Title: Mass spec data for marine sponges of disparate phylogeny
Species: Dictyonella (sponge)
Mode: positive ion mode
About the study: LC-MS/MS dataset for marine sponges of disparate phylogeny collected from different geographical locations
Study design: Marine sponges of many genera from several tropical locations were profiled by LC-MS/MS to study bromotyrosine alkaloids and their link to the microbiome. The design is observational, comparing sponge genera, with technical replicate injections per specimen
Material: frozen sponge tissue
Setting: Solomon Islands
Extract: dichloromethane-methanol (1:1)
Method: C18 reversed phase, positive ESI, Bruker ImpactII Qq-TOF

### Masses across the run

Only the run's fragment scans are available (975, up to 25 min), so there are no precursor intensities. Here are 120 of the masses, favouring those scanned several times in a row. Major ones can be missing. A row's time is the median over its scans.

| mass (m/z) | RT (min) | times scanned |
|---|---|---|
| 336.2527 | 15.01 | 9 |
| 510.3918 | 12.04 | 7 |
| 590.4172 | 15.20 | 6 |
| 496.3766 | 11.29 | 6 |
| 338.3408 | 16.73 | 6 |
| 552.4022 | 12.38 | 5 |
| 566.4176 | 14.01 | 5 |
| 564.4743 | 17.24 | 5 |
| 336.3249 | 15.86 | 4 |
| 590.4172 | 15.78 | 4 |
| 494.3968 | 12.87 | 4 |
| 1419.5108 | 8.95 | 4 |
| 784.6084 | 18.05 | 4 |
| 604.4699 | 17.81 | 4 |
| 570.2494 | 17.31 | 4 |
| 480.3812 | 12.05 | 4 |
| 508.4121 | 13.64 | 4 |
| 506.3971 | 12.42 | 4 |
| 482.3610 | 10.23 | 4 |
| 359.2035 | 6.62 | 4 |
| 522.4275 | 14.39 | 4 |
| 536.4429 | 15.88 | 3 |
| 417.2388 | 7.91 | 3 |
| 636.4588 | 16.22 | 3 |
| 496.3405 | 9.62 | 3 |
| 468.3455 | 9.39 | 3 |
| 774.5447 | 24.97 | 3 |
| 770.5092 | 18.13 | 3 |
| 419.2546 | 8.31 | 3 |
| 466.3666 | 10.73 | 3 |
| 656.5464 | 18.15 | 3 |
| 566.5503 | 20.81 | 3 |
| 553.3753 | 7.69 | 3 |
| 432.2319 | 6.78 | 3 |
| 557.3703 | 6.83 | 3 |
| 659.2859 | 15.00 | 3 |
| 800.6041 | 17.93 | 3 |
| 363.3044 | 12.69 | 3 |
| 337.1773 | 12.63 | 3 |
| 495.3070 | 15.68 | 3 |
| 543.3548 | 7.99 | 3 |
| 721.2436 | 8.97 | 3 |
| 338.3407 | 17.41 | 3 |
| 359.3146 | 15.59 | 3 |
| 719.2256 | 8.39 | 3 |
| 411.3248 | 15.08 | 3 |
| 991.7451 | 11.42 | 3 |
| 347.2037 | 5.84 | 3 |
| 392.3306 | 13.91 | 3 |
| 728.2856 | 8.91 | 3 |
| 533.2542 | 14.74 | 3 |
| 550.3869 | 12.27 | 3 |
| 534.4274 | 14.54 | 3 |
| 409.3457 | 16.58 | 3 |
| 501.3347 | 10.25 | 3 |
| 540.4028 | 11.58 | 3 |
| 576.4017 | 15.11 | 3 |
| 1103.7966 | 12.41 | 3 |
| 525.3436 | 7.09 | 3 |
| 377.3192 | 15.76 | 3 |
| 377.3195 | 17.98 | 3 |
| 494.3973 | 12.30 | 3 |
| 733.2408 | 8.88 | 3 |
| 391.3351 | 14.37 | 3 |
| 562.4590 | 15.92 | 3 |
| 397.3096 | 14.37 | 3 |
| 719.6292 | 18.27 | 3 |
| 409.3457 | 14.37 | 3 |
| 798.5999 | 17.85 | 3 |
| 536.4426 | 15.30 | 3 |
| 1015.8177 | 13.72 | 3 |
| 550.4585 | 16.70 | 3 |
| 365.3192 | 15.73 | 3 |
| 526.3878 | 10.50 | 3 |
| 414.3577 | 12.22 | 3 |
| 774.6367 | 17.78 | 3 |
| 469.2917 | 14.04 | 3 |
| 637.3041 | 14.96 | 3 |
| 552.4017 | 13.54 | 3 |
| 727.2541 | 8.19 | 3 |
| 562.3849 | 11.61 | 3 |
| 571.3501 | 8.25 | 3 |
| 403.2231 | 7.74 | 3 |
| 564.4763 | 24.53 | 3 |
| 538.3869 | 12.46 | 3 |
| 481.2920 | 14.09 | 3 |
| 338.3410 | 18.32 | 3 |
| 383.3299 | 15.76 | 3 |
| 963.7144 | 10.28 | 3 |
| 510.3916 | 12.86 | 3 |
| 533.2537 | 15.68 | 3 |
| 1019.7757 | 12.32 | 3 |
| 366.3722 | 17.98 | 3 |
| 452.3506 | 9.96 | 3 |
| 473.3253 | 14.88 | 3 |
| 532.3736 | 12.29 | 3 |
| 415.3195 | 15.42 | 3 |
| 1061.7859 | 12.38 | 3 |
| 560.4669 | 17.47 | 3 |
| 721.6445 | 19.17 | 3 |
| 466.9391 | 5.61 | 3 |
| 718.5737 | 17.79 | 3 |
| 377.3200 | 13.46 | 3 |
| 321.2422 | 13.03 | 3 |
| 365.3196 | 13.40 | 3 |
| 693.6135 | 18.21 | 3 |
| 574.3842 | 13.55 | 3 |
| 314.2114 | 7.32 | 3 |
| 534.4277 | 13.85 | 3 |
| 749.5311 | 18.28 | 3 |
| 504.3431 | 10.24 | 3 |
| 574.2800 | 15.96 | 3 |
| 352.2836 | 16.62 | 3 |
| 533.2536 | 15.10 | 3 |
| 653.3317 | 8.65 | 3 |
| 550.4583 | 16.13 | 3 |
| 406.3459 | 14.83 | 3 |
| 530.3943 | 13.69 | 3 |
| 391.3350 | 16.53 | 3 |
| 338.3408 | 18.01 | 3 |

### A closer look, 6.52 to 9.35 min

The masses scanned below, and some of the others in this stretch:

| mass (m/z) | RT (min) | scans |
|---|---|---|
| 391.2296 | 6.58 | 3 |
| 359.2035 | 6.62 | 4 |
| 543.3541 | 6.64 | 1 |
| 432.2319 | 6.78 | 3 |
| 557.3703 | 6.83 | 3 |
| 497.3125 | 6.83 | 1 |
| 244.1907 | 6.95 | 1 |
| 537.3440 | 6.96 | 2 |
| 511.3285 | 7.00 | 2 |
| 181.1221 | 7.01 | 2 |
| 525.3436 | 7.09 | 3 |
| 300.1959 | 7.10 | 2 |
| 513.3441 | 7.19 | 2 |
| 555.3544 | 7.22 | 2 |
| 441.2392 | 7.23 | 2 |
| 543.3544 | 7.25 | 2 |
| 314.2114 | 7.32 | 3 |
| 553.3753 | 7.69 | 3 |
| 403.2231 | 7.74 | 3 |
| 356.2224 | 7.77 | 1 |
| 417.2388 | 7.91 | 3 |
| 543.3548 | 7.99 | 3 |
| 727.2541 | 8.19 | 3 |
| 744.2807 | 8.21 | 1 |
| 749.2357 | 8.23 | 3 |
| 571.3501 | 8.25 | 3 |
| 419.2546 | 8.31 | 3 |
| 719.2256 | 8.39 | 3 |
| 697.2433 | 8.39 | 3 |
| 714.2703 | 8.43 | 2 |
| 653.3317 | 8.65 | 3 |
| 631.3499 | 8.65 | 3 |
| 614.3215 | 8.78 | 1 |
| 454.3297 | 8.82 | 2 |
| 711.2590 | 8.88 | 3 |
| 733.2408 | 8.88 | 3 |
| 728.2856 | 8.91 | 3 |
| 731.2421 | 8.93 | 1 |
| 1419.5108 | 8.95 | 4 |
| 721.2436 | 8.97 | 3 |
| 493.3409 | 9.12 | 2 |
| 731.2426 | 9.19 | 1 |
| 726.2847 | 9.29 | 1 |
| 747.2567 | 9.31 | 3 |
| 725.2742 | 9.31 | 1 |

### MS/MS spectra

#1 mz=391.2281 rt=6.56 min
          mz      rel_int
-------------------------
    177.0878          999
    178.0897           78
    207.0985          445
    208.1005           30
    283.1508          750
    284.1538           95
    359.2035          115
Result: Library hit: Hexa(methoxymethyl)melamine; C15H30N6O6; [M+H]+; COCN(COC)c1nc(N(COC)COC)nc(N(COC)COC)n1. Class: Organic nitrogen compounds / Organonitrogen compounds.

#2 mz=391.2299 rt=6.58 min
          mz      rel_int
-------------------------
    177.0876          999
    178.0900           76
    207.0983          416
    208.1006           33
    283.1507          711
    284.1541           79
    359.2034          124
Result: [M+H]+, C15H30N6O6, COCN(COC)c1nc(N(COC)COC)nc(N(COC)COC)n1, Hexa(methoxymethyl)melamine [level 2]. Class: Organonitrogen compounds.

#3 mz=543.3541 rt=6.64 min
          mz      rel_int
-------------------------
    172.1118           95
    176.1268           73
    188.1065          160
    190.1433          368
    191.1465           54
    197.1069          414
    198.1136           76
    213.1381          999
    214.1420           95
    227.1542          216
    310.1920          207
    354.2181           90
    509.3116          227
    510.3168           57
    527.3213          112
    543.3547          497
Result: By mass alone: 172.1118 C12H14N+. Formula candidates: C30H47N4O5+, score 0.09.

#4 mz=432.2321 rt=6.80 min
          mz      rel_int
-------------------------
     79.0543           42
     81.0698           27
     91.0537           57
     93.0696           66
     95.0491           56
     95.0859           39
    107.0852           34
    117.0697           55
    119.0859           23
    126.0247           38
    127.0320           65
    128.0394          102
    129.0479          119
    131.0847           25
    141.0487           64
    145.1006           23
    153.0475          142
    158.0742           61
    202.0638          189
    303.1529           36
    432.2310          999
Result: By mass alone: 117.0697 C9H9+, 95.0491 C6H7O+, 93.0696 C7H9+, 91.0537 C7H7+, 79.0543 C6H7+. Possible markers: 91.0537 (benzyl or tropylium). Formula candidates: C23H34N3O3S+, score 0.13.

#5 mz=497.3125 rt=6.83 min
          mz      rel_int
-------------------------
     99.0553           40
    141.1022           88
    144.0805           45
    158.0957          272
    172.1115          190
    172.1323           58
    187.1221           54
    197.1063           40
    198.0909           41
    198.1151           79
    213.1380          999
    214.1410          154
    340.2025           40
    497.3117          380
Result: By mass alone: 172.1115 C12H14N+, 158.0957 C11H12N+, 141.1022 C7H13N2O+. Formula candidates: C28H41N4O4+, score 0.09.

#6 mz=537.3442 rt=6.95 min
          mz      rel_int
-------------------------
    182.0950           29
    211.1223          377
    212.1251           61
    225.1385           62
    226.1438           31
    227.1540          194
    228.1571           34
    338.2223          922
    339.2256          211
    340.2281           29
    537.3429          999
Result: Ion formula C31H45N4O4+; adduct and structure open. Confidence 0.93.

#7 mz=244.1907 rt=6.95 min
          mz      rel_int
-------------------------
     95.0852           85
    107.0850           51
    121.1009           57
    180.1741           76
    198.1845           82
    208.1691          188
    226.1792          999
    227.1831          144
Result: Ion C13H26NO3+, likely [M+H]+ of C13H25NO3; structure open. Confidence 0.93. Likely class: Fatty Acyls.
Candidates for C13H25NO3 [M+H]+, with the chance of each: 13-amino-13-oxotridecanoic acid, NC(=O)CCCCCCCCCCCC(=O)O (in silico) 21%; something else 79%

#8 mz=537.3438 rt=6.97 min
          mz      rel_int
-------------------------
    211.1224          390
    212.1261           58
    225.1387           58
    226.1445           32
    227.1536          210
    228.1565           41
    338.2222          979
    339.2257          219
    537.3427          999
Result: Ion formula C31H45N4O4+; adduct and structure open. Confidence 0.93.

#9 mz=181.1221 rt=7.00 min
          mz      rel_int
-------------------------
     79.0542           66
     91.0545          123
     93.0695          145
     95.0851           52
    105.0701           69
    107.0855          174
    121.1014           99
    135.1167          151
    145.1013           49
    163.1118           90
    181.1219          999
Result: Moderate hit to Dihydroactinidiolide, CC1(C)CCCC2(C)OC(=O)C=C12; C11H16O2 as [M+H]+. The formula is firmer than the structure. Compound class: Organoheterocyclic compounds / Benzofurans.

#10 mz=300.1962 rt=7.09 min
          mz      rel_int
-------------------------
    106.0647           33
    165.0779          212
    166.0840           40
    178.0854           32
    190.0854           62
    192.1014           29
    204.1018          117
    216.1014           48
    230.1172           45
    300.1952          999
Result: Ion formula C19H26NO2+; adduct and structure open. Confidence 0.99.

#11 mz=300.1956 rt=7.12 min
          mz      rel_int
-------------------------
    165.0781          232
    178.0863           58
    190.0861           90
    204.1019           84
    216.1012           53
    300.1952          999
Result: Ion formula C19H26NO2+; adduct and structure open. Confidence 0.99.

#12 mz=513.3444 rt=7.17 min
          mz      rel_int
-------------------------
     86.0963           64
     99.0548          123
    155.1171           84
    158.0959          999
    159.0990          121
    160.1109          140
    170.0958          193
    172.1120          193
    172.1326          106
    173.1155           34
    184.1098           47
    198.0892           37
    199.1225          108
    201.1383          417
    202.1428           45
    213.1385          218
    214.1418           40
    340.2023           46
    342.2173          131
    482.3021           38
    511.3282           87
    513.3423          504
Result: Tentatively CNC(C(=O)NC(C(=O)N(C)C(C=C(C)C(=O)O)C(C)C)C(C)(C)C)C(C)(C)c1c[nH]c2ccccc12 or a related isomer (C29H44N4O4, [M+H]+). Confidence 0.52. Likely class: Carboxylic acids and derivatives.
Candidates for C29H44N4O4 [M+H]+, with the chance of each: CNC(C(=O)NC(C(=O)N(C)C(C=C(C)C(=O)O)C(C)C)C(C)(C)C)C(C)(C)c1c[nH]c2ccccc12 36%; CNC(C(=O)NC(C(=O)N(C)C(C=C(C)C(=O)O)C(C)C)C(C)(C)C)C(C)(C)C1=Nc2ccccc2C1 5%; something else 59%

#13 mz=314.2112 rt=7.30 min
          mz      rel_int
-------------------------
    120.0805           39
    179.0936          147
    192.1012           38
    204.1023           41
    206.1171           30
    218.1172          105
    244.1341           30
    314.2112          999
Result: Ion formula C20H28NO2+; adduct and structure open. Confidence 0.96.

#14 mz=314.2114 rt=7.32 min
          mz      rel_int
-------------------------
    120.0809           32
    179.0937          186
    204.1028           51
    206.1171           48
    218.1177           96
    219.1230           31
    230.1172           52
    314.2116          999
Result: Ion formula C20H28NO2+; adduct and structure open. Confidence 0.96.

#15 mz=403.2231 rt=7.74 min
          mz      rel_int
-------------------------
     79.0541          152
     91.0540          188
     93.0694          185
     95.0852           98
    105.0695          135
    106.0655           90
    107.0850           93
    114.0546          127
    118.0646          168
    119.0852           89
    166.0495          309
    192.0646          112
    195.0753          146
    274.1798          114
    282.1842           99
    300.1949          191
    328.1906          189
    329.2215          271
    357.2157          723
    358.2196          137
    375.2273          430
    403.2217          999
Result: Precursor loses CO to 375.2273, CH2O2 to 357.2157, C2H2O3 to 329.2215, C2H5NO2 to 328.1906. Best ion formula, uncertain: C22H31N2O5+. Confidence 0.54.

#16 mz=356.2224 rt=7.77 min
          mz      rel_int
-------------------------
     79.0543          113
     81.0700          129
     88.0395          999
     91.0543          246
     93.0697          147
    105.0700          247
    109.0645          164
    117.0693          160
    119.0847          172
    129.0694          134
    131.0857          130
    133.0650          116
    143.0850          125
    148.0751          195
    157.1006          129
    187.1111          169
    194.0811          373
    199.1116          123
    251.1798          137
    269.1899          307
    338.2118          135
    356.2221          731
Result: Level 4: C22H30NO3+.

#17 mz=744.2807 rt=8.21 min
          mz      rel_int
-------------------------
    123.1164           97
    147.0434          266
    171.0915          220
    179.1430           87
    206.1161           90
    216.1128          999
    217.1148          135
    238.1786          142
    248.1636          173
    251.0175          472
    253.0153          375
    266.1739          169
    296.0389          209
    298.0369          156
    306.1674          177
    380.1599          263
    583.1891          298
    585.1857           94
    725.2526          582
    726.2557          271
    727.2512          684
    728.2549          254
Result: Precursor loses NH3 to 727.2512. By mass alone: 123.1164 C9H15+.

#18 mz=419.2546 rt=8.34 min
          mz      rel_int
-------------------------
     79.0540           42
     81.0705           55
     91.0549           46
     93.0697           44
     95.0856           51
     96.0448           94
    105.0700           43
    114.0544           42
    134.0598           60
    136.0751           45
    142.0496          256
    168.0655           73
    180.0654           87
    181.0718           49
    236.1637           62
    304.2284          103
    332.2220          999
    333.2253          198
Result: By mass alone: 168.0655 C8H10NO3+, 142.0496 C6H8NO3+, 96.0448 C5H6NO+, 95.0856 C7H11+, 81.0705 C6H9+.

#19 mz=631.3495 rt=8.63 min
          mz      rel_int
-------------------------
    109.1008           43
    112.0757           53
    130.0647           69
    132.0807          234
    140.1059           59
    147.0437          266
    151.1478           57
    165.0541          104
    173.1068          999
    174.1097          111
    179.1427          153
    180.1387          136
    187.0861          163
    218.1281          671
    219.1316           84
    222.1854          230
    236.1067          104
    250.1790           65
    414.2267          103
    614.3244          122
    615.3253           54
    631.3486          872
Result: Ion C36H47N4O6+, likely [M+H]+ of C36H46N4O6; structure open. Confidence 0.97.
Candidates for C36H46N4O6 [M+H]+, with the chance of each: CC1=CC(C)CC(C)OC(=O)CC(c2ccc(O)cc2)N=C(O)C(Cc2c[nH]c3ccccc23)N(C)C(=O)C(C)N=C(O)C(C)C1 18%; Chrondamide 12D, CCC1OC(=O)CC(c2ccc(O)cc2)NC(=O)C(Cc2c[nH]c3ccccc23)N(C)C(=O)C(C)NC(=O)C(C)CC(C)=CC1C 3%; something else 79%

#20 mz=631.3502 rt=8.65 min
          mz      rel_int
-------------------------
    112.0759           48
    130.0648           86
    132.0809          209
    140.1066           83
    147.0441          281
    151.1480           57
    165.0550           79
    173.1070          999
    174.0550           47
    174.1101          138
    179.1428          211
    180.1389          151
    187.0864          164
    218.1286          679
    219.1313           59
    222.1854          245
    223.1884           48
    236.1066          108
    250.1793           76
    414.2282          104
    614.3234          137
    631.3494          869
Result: Ion C36H47N4O6+, likely [M+H]+ of C36H46N4O6; structure open. Confidence 0.97.
Candidates for C36H46N4O6 [M+H]+, with the chance of each: CC1=CC(C)CC(C)OC(=O)CC(c2ccc(O)cc2)N=C(O)C(Cc2c[nH]c3ccccc23)N(C)C(=O)C(C)N=C(O)C(C)C1 18%; Chrondamide 12D, CCC1OC(=O)CC(c2ccc(O)cc2)NC(=O)C(Cc2c[nH]c3ccccc23)N(C)C(=O)C(C)NC(=O)C(C)CC(C)=CC1C 3%; something else 79%

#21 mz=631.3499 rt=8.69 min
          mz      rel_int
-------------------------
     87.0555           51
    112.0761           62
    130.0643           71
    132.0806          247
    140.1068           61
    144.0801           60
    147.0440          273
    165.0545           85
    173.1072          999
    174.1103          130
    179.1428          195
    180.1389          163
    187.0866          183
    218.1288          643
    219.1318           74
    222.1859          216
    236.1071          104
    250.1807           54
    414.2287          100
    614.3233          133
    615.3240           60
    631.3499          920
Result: Ion C36H47N4O6+, likely [M+H]+ of C36H46N4O6; structure open. Confidence 0.97.
Candidates for C36H46N4O6 [M+H]+, with the chance of each: CC1=CC(C)CC(C)OC(=O)CC(c2ccc(O)cc2)N=C(O)C(Cc2c[nH]c3ccccc23)N(C)C(=O)C(C)N=C(O)C(C)C1 18%; Chrondamide 12D, CCC1OC(=O)CC(c2ccc(O)cc2)NC(=O)C(Cc2c[nH]c3ccccc23)N(C)C(=O)C(C)NC(=O)C(C)CC(C)=CC1C 3%; something else 79%

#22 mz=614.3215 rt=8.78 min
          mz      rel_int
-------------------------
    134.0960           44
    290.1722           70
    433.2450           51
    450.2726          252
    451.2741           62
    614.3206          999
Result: Best ion formula, uncertain: C36H44N3O6+. This ion alone may not settle the call. Confidence 0.65.

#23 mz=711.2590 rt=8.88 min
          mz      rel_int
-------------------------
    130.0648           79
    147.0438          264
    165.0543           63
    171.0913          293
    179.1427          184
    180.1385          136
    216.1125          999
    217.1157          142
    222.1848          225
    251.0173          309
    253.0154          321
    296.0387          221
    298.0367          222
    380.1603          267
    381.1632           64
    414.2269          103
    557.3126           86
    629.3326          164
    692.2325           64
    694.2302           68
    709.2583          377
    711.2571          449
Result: By mass alone: 171.0913 C11H11N2+, 130.0648 C9H8N+.

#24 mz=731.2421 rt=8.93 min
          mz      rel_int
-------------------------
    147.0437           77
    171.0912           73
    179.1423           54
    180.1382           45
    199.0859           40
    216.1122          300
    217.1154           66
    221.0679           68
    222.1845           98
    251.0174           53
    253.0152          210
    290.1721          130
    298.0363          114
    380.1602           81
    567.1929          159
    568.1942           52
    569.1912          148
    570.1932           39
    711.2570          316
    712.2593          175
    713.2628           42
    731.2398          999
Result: Best ion formula, uncertain: C36H45BrN4NaO6+. Confidence 0.80.

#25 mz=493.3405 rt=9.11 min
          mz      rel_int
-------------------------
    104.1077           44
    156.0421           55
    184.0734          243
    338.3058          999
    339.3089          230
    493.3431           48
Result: Best ion formula, uncertain: C24H50N2O6P+. Confidence 0.63.
Candidates for C24H49N2O6P [M+H]+, with the chance of each: CCCCCCCCC=CCCCCCCCC(=O)OCC(N)COP(=O)(O)OCCNC 26%; something else 74%

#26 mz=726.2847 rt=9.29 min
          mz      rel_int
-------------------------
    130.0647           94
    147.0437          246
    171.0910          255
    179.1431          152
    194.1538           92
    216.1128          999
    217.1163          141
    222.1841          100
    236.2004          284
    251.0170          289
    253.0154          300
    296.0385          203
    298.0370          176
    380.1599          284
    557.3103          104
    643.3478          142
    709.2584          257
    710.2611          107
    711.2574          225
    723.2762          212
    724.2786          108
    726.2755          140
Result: Precursor loses NH3 to 709.2584. Best ion formula, uncertain: C36H49BrN5O6+. Confidence 0.66.
Candidates for C36H45BrN4O6 [M+NH4]+, with the chance of each: Jasplakinolide, CC1=CC(C)CC(C)OC(=O)CC(c2ccc(O)cc2)N=C(O)C(Cc2c(Br)[nH]c3ccccc23)N(C)C(=O)C(C)N=C(O)C(C)C1 47%; something else 53%

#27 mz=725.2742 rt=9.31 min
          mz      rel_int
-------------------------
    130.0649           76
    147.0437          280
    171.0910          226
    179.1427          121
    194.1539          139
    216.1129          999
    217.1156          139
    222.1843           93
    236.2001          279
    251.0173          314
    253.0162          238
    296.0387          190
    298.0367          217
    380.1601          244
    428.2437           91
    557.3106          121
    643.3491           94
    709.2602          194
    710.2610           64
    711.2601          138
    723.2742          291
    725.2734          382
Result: By mass alone: 171.0910 C11H11N2+, 130.0649 C9H8N+.

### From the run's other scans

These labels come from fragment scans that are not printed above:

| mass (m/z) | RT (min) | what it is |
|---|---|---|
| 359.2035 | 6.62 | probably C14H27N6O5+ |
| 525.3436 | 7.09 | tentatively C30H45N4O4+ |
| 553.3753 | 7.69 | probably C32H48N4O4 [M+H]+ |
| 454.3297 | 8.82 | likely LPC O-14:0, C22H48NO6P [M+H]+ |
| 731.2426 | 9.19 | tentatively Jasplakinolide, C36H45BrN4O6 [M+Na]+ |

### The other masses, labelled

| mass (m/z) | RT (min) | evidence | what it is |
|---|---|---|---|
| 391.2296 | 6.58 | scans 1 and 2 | putatively Hexa(methoxymethyl)melamine, C15H30N6O6 [M+H]+, usually a lab contaminant |
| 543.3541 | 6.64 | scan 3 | unlabelled |
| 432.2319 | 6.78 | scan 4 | unlabelled |
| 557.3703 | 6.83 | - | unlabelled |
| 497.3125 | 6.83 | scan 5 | unlabelled |
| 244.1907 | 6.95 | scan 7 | probably C13H25NO3 [M+H]+ |
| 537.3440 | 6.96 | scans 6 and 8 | C31H45N4O4+ |
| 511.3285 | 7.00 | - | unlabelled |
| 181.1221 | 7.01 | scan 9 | tentatively Dihydroactinidiolide or an isomer, C11H16O2 [M+H]+ |
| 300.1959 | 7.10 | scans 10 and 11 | C19H26NO2+ |
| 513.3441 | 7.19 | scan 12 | tentatively CNC(C(=O)NC(C(=O)N(C)C(C=C(C)C(=O)O)C(C)C)C(C)(C)C)C(C)(C)c1c[nH]c2ccccc12 or an isomer, C29H44N4O4 [M+H]+ |
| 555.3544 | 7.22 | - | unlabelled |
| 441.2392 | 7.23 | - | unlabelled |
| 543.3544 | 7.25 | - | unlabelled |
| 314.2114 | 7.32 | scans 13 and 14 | C20H28NO2+ |
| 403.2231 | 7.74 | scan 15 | tentatively C22H31N2O5+ |
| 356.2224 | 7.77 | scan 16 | C22H30NO3+ |
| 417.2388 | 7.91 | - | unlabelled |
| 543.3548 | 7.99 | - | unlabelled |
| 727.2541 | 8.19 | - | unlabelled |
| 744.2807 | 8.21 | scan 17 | unlabelled |
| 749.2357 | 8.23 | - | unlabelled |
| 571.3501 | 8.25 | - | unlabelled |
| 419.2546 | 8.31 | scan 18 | unlabelled |
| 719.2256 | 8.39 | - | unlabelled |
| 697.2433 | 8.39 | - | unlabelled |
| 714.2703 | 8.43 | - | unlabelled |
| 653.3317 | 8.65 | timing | probably [M+Na]+ of the molecule that gives 631.3499 (C36H46N4O6) |
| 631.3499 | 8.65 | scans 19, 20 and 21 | probably C36H46N4O6 [M+H]+ |
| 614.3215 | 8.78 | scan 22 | tentatively C36H44N3O6+ |
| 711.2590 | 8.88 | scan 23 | unlabelled |
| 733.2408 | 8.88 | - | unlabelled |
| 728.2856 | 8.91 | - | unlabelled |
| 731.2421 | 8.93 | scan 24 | tentatively C36H45BrN4NaO6+ |
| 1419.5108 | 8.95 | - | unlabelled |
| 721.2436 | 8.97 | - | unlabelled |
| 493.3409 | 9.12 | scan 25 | tentatively C24H50N2O6P+ |
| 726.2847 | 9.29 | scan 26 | tentatively C36H49BrN5O6+ |
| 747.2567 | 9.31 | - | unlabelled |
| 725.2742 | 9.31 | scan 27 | unlabelled |

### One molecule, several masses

- At 8.65 min, 2 masses probably come from one molecule, C36H46N4O6: 631.3499 [M+H]+ and 653.3317 [M+Na]+.